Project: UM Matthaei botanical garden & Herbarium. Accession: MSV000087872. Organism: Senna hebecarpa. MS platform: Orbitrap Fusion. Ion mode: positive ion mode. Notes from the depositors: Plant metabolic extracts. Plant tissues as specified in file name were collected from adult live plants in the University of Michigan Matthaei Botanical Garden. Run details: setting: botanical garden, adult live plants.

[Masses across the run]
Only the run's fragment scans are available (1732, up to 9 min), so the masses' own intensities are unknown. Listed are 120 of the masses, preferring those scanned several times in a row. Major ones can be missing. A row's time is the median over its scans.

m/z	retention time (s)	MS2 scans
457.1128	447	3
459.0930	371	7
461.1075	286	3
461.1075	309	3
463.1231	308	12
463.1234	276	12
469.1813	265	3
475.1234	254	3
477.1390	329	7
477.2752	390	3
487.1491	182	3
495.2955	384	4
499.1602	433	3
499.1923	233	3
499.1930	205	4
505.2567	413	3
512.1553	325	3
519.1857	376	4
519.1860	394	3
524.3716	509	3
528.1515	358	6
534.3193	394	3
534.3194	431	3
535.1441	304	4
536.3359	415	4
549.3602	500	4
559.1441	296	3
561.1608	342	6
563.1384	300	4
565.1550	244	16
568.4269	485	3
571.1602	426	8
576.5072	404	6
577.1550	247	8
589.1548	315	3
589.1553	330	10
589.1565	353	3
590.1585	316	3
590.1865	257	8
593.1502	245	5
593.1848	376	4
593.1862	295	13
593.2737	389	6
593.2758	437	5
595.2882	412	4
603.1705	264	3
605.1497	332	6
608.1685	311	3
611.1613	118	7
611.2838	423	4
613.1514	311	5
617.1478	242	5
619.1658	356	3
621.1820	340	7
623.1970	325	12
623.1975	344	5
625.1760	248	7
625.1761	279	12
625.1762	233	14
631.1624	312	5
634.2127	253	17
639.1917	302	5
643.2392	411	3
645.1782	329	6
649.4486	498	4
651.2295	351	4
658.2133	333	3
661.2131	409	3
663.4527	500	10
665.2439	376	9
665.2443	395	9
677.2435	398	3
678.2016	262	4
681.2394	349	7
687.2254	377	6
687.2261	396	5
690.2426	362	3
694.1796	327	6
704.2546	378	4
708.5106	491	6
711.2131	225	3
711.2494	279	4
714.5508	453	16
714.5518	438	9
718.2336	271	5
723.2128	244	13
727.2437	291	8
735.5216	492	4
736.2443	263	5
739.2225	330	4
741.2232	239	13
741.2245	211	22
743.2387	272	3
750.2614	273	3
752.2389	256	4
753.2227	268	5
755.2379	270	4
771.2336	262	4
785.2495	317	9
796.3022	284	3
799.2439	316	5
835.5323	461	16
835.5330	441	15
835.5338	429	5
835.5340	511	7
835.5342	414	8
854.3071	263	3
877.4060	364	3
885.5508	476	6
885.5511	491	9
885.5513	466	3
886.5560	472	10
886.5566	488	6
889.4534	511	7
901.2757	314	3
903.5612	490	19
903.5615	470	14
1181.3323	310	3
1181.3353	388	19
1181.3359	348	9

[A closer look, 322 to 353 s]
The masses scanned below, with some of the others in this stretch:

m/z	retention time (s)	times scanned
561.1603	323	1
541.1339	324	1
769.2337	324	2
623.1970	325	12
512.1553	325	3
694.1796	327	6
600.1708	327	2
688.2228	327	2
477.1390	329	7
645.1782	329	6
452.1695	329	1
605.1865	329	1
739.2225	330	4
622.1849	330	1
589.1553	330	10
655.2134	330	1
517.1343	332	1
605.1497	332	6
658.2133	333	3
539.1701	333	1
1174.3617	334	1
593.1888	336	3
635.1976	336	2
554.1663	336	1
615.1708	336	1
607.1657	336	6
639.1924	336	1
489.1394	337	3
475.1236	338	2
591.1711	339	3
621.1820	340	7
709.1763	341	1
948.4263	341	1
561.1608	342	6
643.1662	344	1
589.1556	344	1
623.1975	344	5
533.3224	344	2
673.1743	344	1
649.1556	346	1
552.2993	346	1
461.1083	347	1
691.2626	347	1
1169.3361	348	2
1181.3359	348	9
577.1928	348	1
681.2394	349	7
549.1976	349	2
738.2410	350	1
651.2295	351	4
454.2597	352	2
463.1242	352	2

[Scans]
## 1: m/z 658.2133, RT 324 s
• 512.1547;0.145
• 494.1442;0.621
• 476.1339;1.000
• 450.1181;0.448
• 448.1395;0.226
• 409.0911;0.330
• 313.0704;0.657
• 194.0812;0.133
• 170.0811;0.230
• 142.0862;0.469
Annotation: Ion formula C32H36NO14+; adduct and structure open.
Peaks: 512.1547: C26H26NO10+ loss of C6H10O4; 494.1442: C26H24NO9+ loss of C6H12O5; 476.1339: C26H22NO8+ loss of C6H14O6; 450.1181: C24H20NO8+; 448.1395: C25H22NO7+; 409.0911: C22H17O8+; 313.0704: C17H13O6+; 194.0812: C10H12NO3+; 170.0811: C8H12NO3+; 142.0862: C7H12NO2+

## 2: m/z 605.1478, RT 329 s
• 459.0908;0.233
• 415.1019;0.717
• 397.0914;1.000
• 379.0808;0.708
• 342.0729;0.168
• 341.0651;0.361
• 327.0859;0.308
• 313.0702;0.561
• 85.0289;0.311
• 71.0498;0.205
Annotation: Ion C28H29O15+, likely [M+H]+ of C28H28O15; structure open. Likely class: Flavonoids.
Peaks: 459.0908: C22H19O11+ loss of C6H10O4; 415.1019: C21H19O9+ loss of C7H10O6; 397.0914: C21H17O8+; 379.0808: C21H15O7+; 342.0729: C18H14O7+•; 341.0651: C18H13O7+; 327.0859: C18H15O6+; 313.0702: C17H13O6+; 85.0289: C4H5O2+; 71.0498: C4H7O+

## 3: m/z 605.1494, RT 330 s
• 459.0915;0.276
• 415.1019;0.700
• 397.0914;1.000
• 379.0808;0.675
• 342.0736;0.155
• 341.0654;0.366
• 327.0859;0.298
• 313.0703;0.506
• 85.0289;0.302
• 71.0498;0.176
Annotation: Ion C28H29O15+, likely [M+H]+ of C28H28O15; structure open. Likely class: Flavonoids.
Peaks: 459.0915: C22H19O11+ loss of C6H10O4; 415.1019: C21H19O9+ loss of C7H10O6; 397.0914: C21H17O8+; 379.0808: C21H15O7+; 342.0736: C18H14O7+•; 341.0654: C18H13O7+; 327.0859: C18H15O6+; 313.0703: C17H13O6+; 85.0289: C4H5O2+; 71.0498: C4H7O+

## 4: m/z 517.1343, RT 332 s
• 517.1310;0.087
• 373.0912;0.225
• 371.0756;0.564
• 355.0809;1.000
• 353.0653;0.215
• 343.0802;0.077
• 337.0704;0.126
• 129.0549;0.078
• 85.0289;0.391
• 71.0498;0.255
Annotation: Ion formula C25H25O12+; adduct and structure open.
Peaks: 517.1310: C25H25O12+ precursor; 373.0912: C19H17O8+ loss of C6H8O4; 371.0756: C19H15O8+ loss of C6H10O4; 355.0809: C19H15O7+ loss of C6H10O5; 353.0653: C19H13O7+ loss of C6H12O5; 343.0802: C18H15O7+ loss of C7H10O5; 337.0704: C19H13O6+ loss of C6H12O6; 129.0549: C6H9O3+; 85.0289: C4H5O2+; 71.0498: C4H7O+

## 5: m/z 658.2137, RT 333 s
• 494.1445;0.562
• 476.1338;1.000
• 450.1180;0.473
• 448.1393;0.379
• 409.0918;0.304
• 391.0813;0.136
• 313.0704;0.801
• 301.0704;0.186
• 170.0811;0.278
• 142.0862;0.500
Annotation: Ion formula C32H36NO14+; adduct and structure open.
Peaks: 494.1445: C26H24NO9+ loss of C6H12O5; 476.1338: C26H22NO8+ loss of C6H14O6; 450.1180: C24H20NO8+; 448.1393: C25H22NO7+; 409.0918: C22H17O8+; 391.0813: C22H15O7+; 313.0704: C17H13O6+; 301.0704: C16H13O6+; 170.0811: C8H12NO3+; 142.0862: C7H12NO2+

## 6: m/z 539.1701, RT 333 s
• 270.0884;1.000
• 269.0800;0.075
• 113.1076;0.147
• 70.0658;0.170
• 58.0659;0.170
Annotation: The ion at 270.0884 would be the monomer if this is a proton-bound dimer. Small ions: 113.1076 C6H13N2+, 70.0658 C4H8N+, 58.0659 C3H8N+.

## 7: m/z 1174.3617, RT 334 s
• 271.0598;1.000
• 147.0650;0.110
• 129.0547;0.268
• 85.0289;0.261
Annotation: Tentatively Rhoifolin, CC1OC(OC2C(Oc3cc(O)c4c(=O)cc(-c5ccc(O)cc5)oc4c3)OC(CO)C(O)C2O)C(O)C(O)C1O or a related isomer (C27H30O14, [2M+NH4]+). Likely class: Flavonoids. Another ion of the same compound would help confirm this.
Peaks: 271.0598: C15H11O5+; 147.0650: C6H11O4+; 129.0547: C6H9O3+; 85.0289: C4H5O2+

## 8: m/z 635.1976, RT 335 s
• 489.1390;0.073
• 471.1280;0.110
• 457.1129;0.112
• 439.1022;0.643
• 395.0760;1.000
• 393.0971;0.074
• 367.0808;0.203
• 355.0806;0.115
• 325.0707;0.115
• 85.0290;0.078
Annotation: Ion C30H35O15+, likely [M+H]+ of C30H34O15; structure open.
Peaks: 489.1390: C24H25O11+ loss of C6H10O4; 471.1280: C24H23O10+ loss of C6H12O5; 457.1129: C23H21O10+ loss of C7H14O5; 439.1022: C23H19O9+ loss of C7H16O6; 395.0760: C21H15O8+; 393.0971: C22H17O7+; 367.0808: C20H15O7+; 355.0806: C19H15O7+; 325.0707: C18H13O6+; 85.0290: C4H5O2+

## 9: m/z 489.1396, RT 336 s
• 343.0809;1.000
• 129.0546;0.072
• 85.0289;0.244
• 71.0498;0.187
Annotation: Ion C24H25O11+, likely [M+H]+ of C24H24O11; structure open.
Peaks: 343.0809: C18H15O7+ loss of C6H10O4; 129.0546: C6H9O3+; 85.0289: C4H5O2+; 71.0498: C4H7O+

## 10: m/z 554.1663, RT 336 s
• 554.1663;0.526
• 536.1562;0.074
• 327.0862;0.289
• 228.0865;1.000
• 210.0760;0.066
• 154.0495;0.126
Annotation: Best ion formula, uncertain: C28H28NO11+.
Peaks: 554.1663: C28H28NO11+ precursor; 536.1562: C28H26NO10+ loss of H2O; 327.0862: C18H15O6+; 228.0865: C10H14NO5+; 210.0760: C10H12NO4+; 154.0495: C7H8NO3+

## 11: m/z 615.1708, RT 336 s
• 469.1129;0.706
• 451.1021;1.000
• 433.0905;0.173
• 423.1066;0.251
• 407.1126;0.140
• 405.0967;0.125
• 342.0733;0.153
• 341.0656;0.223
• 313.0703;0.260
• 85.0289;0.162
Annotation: Best ion formula, uncertain: C28H32NaO14+. A better scan would help confirm this.
Peaks: 451.1021: C22H20NaO9+ loss of C6H12O5; 433.0905: C22H18NaO8+ loss of C6H14O6; 405.0967: C21H18NaO7+; 342.0733: C18H14O7+•; 341.0656: C18H13O7+; 313.0703: C17H13O6+; 85.0289: C4H5O2+

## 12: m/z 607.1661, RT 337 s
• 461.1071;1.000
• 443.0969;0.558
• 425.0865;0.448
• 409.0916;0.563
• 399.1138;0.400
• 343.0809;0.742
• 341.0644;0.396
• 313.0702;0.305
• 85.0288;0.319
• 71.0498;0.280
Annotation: Ion C28H31O15+, likely [M+H]+ of C28H30O15; structure open. Likely class: Flavonoids.
Peaks: 461.1071: C22H21O11+ loss of C6H10O4; 443.0969: C22H19O10+ loss of C6H12O5; 425.0865: C22H17O9+ loss of C6H14O6; 409.0916: C22H17O8+ loss of C6H14O7; 399.1138: C14H23O13+; 343.0809: C18H15O7+; 341.0644: C18H13O7+; 313.0702: C17H13O6+; 85.0288: C4H5O2+; 71.0498: C4H7O+

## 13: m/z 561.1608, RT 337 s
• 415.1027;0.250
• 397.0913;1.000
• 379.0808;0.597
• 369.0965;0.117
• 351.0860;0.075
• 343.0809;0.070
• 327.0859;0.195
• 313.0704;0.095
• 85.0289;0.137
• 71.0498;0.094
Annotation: [M+H]+ of C27H28O13; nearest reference OC1C(OC2C(O)C(=O)C(C)OC2c2c(O)cc3oc(-c4ccc(O)cc4)cc(=O)c3c2O)OC(C)C(O)C1O, or a close isomer. Compound class: Phenylpropanoids and polyketides > Flavonoids.
Peaks: 415.1027: C21H19O9+ loss of C6H10O4; 397.0913: C21H17O8+ loss of C6H12O5; 379.0808: C21H15O7+ loss of C6H14O6; 369.0965: C20H17O7+ loss of C7H12O6; 351.0860: C20H15O6+; 313.0704: C17H13O6+; 85.0289: C4H5O2+; 71.0498: C4H7O+

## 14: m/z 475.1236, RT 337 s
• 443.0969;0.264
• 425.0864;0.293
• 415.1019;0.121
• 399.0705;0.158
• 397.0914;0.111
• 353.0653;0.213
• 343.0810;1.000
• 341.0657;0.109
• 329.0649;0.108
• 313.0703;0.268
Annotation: Ion formula C23H23O11+; adduct and structure open.
Peaks: 443.0969: C22H19O10+ loss of CH4O; 425.0864: C22H17O9+; 415.1019: C21H19O9+ loss of C2H4O2; 399.0705: C20H15O9+ loss of C3H8O2; 397.0914: C21H17O8+ loss of C2H6O3; 353.0653: C19H13O7+ loss of C4H10O4; 343.0810: C18H15O7+ loss of C5H8O4; 341.0657: C18H13O7+ loss of C5H10O4; 329.0649: C17H13O7+ loss of C6H10O4; 313.0703: C17H13O6+ loss of C6H10O5

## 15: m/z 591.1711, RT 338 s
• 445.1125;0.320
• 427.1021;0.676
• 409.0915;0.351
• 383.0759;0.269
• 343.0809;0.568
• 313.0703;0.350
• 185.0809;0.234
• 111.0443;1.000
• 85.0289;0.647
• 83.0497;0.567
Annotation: Ion C28H31O14+, likely [M+H]+ of C28H30O14; structure open. Likely class: Flavonoids.
Peaks: 445.1125: C22H21O10+ loss of C6H10O4; 427.1021: C22H19O9+ loss of C6H12O5; 409.0915: C22H17O8+ loss of C6H14O6; 383.0759: C20H15O8+; 343.0809: C18H15O7+; 313.0703: C17H13O6+; 185.0809: C9H13O4+; 111.0443: C6H7O2+; 85.0289: C4H5O2+; 83.0497: C5H7O+
Chance of each structure for C28H30O14 [M+H]+: 0.12 COc1cc(-c2cc(=O)c3c(O)c(C4OC(C)C(O)C(=O)C4OC4OC(C)C(O)C(O)C4O)c(O)cc3o2)ccc1O (in silico); 0.88 something else

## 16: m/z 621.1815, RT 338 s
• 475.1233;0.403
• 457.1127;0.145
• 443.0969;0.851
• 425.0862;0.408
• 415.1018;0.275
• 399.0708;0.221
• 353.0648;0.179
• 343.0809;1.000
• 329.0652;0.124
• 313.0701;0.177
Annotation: Ion C29H33O15+, likely [M+H]+ of C29H32O15; structure open. Likely class: Flavonoids.
Peaks: 475.1233: C23H23O11+ loss of C6H10O4; 457.1127: C23H21O10+ loss of C6H12O5; 443.0969: C22H19O10+ loss of C7H14O5; 425.0862: C22H17O9+ loss of C7H16O6; 415.1018: C21H19O9+; 399.0708: C20H15O9+; 353.0648: C19H13O7+; 343.0809: C18H15O7+; 329.0652: C17H13O7+; 313.0701: C17H13O6+

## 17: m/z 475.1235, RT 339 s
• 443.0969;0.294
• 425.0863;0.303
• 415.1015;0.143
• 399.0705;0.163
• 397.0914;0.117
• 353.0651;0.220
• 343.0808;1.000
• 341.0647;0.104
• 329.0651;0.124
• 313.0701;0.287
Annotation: Ion formula C23H23O11+; adduct and structure open.
Peaks: 443.0969: C22H19O10+ loss of CH4O; 425.0863: C22H17O9+; 415.1015: C21H19O9+ loss of C2H4O2; 399.0705: C20H15O9+ loss of C3H8O2; 397.0914: C21H17O8+ loss of C2H6O3; 353.0651: C19H13O7+ loss of C4H10O4; 343.0808: C18H15O7+ loss of C5H8O4; 341.0647: C18H13O7+ loss of C5H10O4; 329.0651: C17H13O7+ loss of C6H10O4; 313.0701: C17H13O6+ loss of C6H10O5

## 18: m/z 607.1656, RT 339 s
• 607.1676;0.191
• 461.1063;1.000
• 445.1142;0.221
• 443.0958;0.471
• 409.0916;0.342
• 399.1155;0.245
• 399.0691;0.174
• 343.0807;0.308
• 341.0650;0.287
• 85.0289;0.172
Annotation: Ion C28H31O15+, likely [M+H]+ of C28H30O15; structure open. Likely class: Flavonoids.
Peaks: 607.1676: C28H31O15+ precursor; 461.1063: C22H21O11+ loss of C6H10O4; 445.1142: C22H21O10+ loss of C6H10O5; 443.0958: C22H19O10+ loss of C6H12O5; 409.0916: C22H17O8+ loss of C6H14O7; 399.1155: C14H23O13+; 343.0807: C18H15O7+; 341.0650: C18H13O7+; 85.0289: C4H5O2+

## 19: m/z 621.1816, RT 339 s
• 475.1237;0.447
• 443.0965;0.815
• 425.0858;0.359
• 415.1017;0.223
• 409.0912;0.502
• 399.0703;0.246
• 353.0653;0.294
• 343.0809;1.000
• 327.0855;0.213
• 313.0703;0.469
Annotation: Ion C29H33O15+, likely [M+H]+ of C29H32O15; structure open. Likely class: Flavonoids.
Peaks: 475.1237: C23H23O11+ loss of C6H10O4; 443.0965: C22H19O10+ loss of C7H14O5; 425.0858: C22H17O9+ loss of C7H16O6; 415.1017: C21H19O9+; 409.0912: C22H17O8+; 399.0703: C20H15O9+; 353.0653: C19H13O7+; 343.0809: C18H15O7+; 327.0855: C18H15O6+; 313.0703: C17H13O6+

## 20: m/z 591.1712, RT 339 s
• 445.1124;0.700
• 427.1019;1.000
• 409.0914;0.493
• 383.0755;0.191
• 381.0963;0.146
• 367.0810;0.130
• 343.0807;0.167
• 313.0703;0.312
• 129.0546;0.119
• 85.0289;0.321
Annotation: Ion C28H31O14+, likely [M+H]+ of C28H30O14; structure open. Likely class: Flavonoids.
Peaks: 445.1124: C22H21O10+ loss of C6H10O4; 427.1019: C22H19O9+ loss of C6H12O5; 409.0914: C22H17O8+ loss of C6H14O6; 383.0755: C20H15O8+; 381.0963: C21H17O7+; 367.0810: C20H15O7+; 343.0807: C18H15O7+; 313.0703: C17H13O6+; 129.0546: C6H9O3+; 85.0289: C4H5O2+
Chance of each structure for C28H30O14 [M+H]+: 0.12 COc1cc(-c2cc(=O)c3c(O)c(C4OC(C)C(O)C(=O)C4OC4OC(C)C(O)C(O)C4O)c(O)cc3o2)ccc1O (in silico); 0.88 something else

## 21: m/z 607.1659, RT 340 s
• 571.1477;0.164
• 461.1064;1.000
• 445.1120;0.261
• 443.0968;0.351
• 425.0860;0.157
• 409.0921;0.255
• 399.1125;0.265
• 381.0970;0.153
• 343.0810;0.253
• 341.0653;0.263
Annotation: Ion C28H31O15+, likely [M+H]+ of C28H30O15; structure open. Likely class: Flavonoids.
Peaks: 571.1477: C28H27O13+ loss of 2 H2O; 461.1064: C22H21O11+ loss of C6H10O4; 445.1120: C22H21O10+ loss of C6H10O5; 443.0968: C22H19O10+ loss of C6H12O5; 425.0860: C22H17O9+ loss of C6H14O6; 409.0921: C22H17O8+ loss of C6H14O7; 399.1125: C14H23O13+; 381.0970: C21H17O7+; 343.0810: C18H15O7+; 341.0653: C18H13O7+

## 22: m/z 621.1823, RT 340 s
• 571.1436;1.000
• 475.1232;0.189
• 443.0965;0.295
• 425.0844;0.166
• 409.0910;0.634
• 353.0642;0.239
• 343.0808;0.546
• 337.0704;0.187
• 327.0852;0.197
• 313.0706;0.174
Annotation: Ion C29H33O15+, likely [M+H]+ of C29H32O15; structure open. Likely class: Flavonoids.
Peaks: 571.1436: C28H27O13+; 475.1232: C23H23O11+ loss of C6H10O4; 443.0965: C22H19O10+ loss of C7H14O5; 409.0910: C22H17O8+; 353.0642: C19H13O7+; 343.0808: C18H15O7+; 337.0704: C19H13O6+; 327.0852: C18H15O6+; 313.0706: C17H13O6+

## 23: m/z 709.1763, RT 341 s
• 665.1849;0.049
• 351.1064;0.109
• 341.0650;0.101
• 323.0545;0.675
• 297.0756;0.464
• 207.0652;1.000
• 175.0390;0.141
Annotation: Best ion formula, uncertain: C35H33O16+. Another ion of the same compound would help confirm this.
Peaks: 665.1849: C34H33O14+ loss of CO2; 351.1064: C17H19O8+; 341.0650: C18H13O7+; 323.0545: C18H11O6+; 297.0756: C17H13O5+; 207.0652: C11H11O4+; 175.0390: C10H7O3+

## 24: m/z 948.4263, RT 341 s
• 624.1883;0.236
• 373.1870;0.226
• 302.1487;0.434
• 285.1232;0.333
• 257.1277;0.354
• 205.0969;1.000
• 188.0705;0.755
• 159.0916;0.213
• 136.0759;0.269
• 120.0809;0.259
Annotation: Ion C49H58N9O11+, likely [M+H]+ of C49H57N9O11; structure open.
Peaks: 285.1232: C16H17N2O3+; 257.1277: C15H17N2O2+; 205.0969: C11H13N2O2+; 188.0705: C11H10NO2+; 159.0916: C10H11N2+; 136.0759: C8H10NO+; 120.0809: C8H10N+

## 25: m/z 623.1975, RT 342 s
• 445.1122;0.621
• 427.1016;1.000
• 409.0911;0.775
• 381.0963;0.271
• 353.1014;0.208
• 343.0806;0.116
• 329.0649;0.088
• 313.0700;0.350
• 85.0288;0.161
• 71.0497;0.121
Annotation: Ion C29H35O15+, likely [M+H]+ of C29H34O15; structure open. Likely class: Flavonoids.
Peaks: 445.1122: C22H21O10+ loss of C7H14O5; 427.1016: C22H19O9+ loss of C7H16O6; 381.0963: C21H17O7+; 353.1014: C20H17O6+; 343.0806: C18H15O7+; 329.0649: C17H13O7+; 313.0700: C17H13O6+; 85.0288: C4H5O2+; 71.0497: C4H7O+

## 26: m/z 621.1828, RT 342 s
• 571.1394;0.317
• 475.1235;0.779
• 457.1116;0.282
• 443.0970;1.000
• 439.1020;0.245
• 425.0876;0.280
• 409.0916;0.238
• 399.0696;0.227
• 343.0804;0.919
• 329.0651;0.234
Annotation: Ion C29H33O15+, likely [M+H]+ of C29H32O15; structure open. Likely class: Flavonoids.
Peaks: 475.1235: C23H23O11+ loss of C6H10O4; 457.1116: C23H21O10+ loss of C6H12O5; 443.0970: C22H19O10+ loss of C7H14O5; 439.1020: C23H19O9+ loss of C6H14O6; 425.0876: C22H17O9+ loss of C7H16O6; 409.0916: C22H17O8+; 399.0696: C20H15O9+; 343.0804: C18H15O7+; 329.0651: C17H13O7+

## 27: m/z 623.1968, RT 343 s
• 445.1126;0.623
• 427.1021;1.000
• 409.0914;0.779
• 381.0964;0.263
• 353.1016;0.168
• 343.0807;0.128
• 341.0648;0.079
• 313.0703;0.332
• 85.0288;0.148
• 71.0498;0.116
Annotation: Ion C29H35O15+, likely [M+H]+ of C29H34O15; structure open. Likely class: Flavonoids.
Peaks: 445.1126: C22H21O10+ loss of C7H14O5; 427.1021: C22H19O9+ loss of C7H16O6; 381.0964: C21H17O7+; 353.1016: C20H17O6+; 343.0807: C18H15O7+; 341.0648: C18H13O7+; 313.0703: C17H13O6+; 85.0288: C4H5O2+; 71.0498: C4H7O+

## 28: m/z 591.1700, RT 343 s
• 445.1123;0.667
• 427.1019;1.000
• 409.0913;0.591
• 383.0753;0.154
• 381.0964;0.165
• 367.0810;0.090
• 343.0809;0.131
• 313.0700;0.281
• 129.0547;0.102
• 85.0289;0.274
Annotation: Level 3: related to the [M+H]+ ion of a known compound, CC1OC(c2c(O)cc3oc(-c4ccc(O)cc4)cc(=O)c3c2O)C(OC2OC(C)C(O)C(O)C2O)C(O)C1=O, with +CH2O (+30.0106 Da). (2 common, 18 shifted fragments) Formula C28H30O14, [M+H]+. Treat the relationship as a lead only.
Peaks: 445.1123: C22H21O10+ loss of C6H10O4; 427.1019: C22H19O9+ loss of C6H12O5; 409.0913: C22H17O8+ loss of C6H14O6; 383.0753: C20H15O8+; 381.0964: C21H17O7+; 343.0809: C18H15O7+; 313.0700: C17H13O6+; 129.0547: C6H9O3+; 85.0289: C4H5O2+

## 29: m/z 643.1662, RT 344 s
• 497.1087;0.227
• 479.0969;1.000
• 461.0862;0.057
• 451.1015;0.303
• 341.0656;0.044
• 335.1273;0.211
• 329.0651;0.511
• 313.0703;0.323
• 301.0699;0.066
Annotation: Comes out with scan 16, and the two masses fit one molecule, C29H32O15, as [M+H]+ there and [M+Na]+ here. Going by this scan only: Losses from the precursor: C6H10O4 to 497.1087. Candidate ion formulas, none certain: C31H31O15+ 0.84. The first would be C31H30O15 as [M+H]+. If C31H31O15+: fragment formulas: 497.1087 C25H21O11+, 479.0969 C25H19O10+, 461.0862 C25H17O9+, 451.1015 C24H19O9+, 341.0656 C18H13O7+, 335.1273 C21H19O4+, 329.0651 C17H13O7+, 313.0703 C17H13O6+, 301.0699 C16H13O6+.

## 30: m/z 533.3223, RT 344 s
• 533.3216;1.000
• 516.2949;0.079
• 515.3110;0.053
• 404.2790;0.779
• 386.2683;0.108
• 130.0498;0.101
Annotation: Best ion formula, uncertain: C29H45N2O7+.
Peaks: 533.3216: C29H45N2O7+ precursor; 516.2949: C29H42NO7+ loss of NH3; 515.3110: C29H43N2O6+ loss of H2O; 404.2790: C24H38NO4+ loss of C5H7NO3; 386.2683: C24H36NO3+ loss of C5H9NO4; 130.0498: C5H8NO3+

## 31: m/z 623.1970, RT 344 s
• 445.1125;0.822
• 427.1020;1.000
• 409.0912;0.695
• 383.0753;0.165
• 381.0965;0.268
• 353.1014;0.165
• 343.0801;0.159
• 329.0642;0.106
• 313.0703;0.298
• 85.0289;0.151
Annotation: Ion C29H35O15+, likely [M+H]+ of C29H34O15; structure open. Likely class: Flavonoids.
Peaks: 445.1125: C22H21O10+ loss of C7H14O5; 427.1020: C22H19O9+ loss of C7H16O6; 383.0753: C20H15O8+; 381.0965: C21H17O7+; 353.1014: C20H17O6+; 343.0801: C18H15O7+; 329.0642: C17H13O7+; 313.0703: C17H13O6+; 85.0289: C4H5O2+

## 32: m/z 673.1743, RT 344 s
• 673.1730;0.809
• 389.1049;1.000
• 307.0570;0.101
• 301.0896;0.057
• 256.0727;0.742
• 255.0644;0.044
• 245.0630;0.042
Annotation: Best ion formula, uncertain: C30H34NaO16+.
Peaks: 673.1730: C30H34NaO16+ precursor; 389.1049: C14H22NaO11+; 307.0570: C16H12NaO5+; 301.0896: C11H18NaO8+; 256.0727: C15H12O4+•; 245.0630: C8H14NaO7+

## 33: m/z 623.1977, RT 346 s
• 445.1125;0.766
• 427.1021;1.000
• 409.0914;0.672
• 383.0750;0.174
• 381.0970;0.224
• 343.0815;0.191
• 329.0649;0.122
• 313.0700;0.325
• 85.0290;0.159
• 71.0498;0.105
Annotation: Ion C29H35O15+, likely [M+H]+ of C29H34O15; structure open. Likely class: Flavonoids.
Peaks: 445.1125: C22H21O10+ loss of C7H14O5; 427.1021: C22H19O9+ loss of C7H16O6; 383.0750: C20H15O8+; 381.0970: C21H17O7+; 343.0815: C18H15O7+; 329.0649: C17H13O7+; 313.0700: C17H13O6+; 85.0290: C4H5O2+; 71.0498: C4H7O+

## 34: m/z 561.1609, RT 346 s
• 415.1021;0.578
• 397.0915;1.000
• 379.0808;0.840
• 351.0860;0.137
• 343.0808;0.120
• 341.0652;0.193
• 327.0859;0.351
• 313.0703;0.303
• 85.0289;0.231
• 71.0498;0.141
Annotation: Level 3: C27H28O13 | [M+H]+ | Oc1c(C2OC(C)C(=O)C(O)C2OC2OC(C)C(O)C(O)C2O)c(O)cc2oc(-c3ccc(O)cc3)cc(=O)c12 or isomer. Compound class: Phenylpropanoids and polyketides / Flavonoids.
Peaks: 415.1021: C21H19O9+ loss of C6H10O4; 397.0915: C21H17O8+ loss of C6H12O5; 379.0808: C21H15O7+ loss of C6H14O6; 351.0860: C20H15O6+; 313.0703: C17H13O6+; 85.0289: C4H5O2+; 71.0498: C4H7O+

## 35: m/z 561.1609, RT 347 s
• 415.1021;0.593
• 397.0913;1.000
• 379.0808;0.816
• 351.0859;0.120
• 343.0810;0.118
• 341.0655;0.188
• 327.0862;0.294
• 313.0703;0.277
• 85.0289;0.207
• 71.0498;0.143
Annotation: [M+H]+ of C27H28O13; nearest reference CC1OC(c2c(O)cc3oc(-c4ccc(O)cc4)cc(=O)c3c2O)C(OC2OC(C)C(O)C(O)C2O)C(O)C1=O, or a close isomer. Compound class: Flavonoids.
Peaks: 415.1021: C21H19O9+ loss of C6H10O4; 397.0913: C21H17O8+ loss of C6H12O5; 379.0808: C21H15O7+ loss of C6H14O6; 351.0859: C20H15O6+; 313.0703: C17H13O6+; 85.0289: C4H5O2+; 71.0498: C4H7O+

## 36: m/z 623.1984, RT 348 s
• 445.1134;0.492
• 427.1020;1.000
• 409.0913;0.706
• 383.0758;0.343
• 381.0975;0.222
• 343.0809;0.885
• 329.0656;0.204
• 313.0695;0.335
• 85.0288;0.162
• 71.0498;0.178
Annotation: Ion C29H35O15+, likely [M+H]+ of C29H34O15; structure open. Likely class: Flavonoids.
Peaks: 445.1134: C22H21O10+ loss of C7H14O5; 427.1020: C22H19O9+ loss of C7H16O6; 383.0758: C20H15O8+; 381.0975: C21H17O7+; 343.0809: C18H15O7+; 329.0656: C17H13O7+; 313.0695: C17H13O6+; 85.0288: C4H5O2+; 71.0498: C4H7O+

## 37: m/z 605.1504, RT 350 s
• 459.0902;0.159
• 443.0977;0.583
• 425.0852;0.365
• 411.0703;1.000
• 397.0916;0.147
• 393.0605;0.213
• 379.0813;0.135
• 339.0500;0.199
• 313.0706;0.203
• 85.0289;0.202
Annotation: Best ion formula, uncertain: C28H29O15+.
Peaks: 443.0977: C22H19O10+ loss of C6H10O5; 425.0852: C22H17O9+ loss of C6H12O6; 411.0703: C21H15O9+ loss of C7H14O6; 397.0916: C21H17O8+; 393.0605: C21H13O8+; 379.0813: C21H15O7+; 339.0500: C18H11O7+; 313.0706: C17H13O6+; 85.0289: C4H5O2+
Chance of each structure for C28H28O15 [M+H]+: 0.09 COC(=O)c1c(OC2OC(CO)C(O)C(O)C2O)cc2cc3c(c(O)c2c1C)C(=O)C1(O)C(=O)C=C(OC)CC1(O)C3=O (in silico); 0.03 COC(=O)c1c(OC2OC(CO)C(O)C(O)C2O)cc2cc3c(c(O)c2c1C)C(=O)C1(O)C(=O)C=C(OC)C(O)C1C3=O (in silico); 0.88 something else

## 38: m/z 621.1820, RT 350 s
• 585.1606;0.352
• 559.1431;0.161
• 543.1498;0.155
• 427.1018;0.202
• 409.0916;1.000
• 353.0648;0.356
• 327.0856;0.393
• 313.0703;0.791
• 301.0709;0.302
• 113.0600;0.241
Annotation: Ion C29H33O15+, likely [M+H]+ of C29H32O15; structure open. Likely class: Flavonoids.
Peaks: 585.1606: C29H29O13+ loss of 2 H2O; 559.1431: C27H27O13+ loss of C2H6O2; 543.1498: C27H27O12+ loss of C2H6O3; 427.1018: C22H19O9+ loss of C7H14O6; 409.0916: C22H17O8+; 353.0648: C19H13O7+; 327.0856: C18H15O6+; 313.0703: C17H13O6+; 301.0709: C16H13O6+; 113.0600: C6H9O2+

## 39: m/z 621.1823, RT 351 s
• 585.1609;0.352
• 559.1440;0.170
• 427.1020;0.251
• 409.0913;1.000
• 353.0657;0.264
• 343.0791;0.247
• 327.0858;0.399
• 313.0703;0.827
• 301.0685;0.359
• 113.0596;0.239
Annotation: Ion C29H33O15+, likely [M+H]+ of C29H32O15; structure open. Likely class: Flavonoids.
Peaks: 585.1609: C29H29O13+ loss of 2 H2O; 559.1440: C27H27O13+ loss of C2H6O2; 427.1020: C22H19O9+ loss of C7H14O6; 409.0913: C22H17O8+; 353.0657: C19H13O7+; 327.0858: C18H15O6+; 313.0703: C17H13O6+; 113.0596: C6H9O2+

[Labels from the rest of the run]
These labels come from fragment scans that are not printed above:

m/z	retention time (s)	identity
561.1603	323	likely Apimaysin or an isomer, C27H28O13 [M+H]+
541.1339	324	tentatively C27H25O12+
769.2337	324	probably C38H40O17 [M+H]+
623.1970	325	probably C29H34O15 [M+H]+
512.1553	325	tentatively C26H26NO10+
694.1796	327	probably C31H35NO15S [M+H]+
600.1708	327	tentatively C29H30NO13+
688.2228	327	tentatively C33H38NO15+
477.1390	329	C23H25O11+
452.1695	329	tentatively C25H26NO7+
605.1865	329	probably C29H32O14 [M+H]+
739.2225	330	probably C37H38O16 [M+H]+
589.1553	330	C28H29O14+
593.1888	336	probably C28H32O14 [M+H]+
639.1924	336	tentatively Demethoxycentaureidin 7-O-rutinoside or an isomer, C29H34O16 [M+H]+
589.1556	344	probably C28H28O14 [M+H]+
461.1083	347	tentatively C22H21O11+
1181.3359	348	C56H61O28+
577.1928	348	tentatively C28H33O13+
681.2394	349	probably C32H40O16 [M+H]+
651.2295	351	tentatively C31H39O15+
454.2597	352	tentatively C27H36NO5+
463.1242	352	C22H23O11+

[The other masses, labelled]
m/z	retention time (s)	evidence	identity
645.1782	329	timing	probably [M+Na]+ of the molecule that gives 623.1970 (C29H34O15)
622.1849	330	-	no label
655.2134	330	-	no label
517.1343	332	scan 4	C25H25O12+
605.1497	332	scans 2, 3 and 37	probably C28H28O15 [M+H]+
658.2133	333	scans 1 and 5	C32H36NO14+
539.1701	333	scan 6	no label
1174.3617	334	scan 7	tentatively Rhoifolin or an isomer, C27H30O14 [2M+NH4]+
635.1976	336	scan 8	probably C30H34O15 [M+H]+
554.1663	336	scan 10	tentatively C28H28NO11+
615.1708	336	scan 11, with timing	probably [M+Na]+ of the molecule that gives 593.1888 (C28H32O14)
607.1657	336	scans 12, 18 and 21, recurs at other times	probably C28H30O15 [M+H]+ (perhaps background, or a peak's tail)
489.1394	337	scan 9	probably C24H24O11 [M+H]+
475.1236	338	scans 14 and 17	C23H23O11+
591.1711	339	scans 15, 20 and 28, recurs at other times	probably C28H30O14 [M+H]+ (perhaps background, or a peak's tail)
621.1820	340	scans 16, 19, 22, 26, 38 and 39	probably C29H32O15 [M+H]+
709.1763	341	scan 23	tentatively C35H33O16+
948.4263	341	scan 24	probably C49H57N9O11 [M+H]+
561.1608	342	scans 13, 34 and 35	tentatively CC1OC(c2c(O)cc3oc(-c4ccc(O)cc4)cc(=O)c3c2O)C(OC2OC(C)C(O)C(O)C2O)C(O)C1=O or an isomer, C27H28O13 [M+H]+
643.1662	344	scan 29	no label
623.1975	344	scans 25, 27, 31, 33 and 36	probably C29H34O15 [M+H]+
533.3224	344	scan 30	tentatively C29H45N2O7+
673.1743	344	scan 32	tentatively C30H34NaO16+
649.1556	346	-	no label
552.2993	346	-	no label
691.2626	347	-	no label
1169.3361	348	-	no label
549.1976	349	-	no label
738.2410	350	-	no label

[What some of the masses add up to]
- At 325 s, 2 masses probably come from one molecule, C29H34O15: 623.1970 [M+H]+ and 645.1782 [M+Na]+.
- At 336 s, 2 masses probably come from one molecule, C28H32O14: 593.1888 [M+H]+ and 615.1708 [M+Na]+.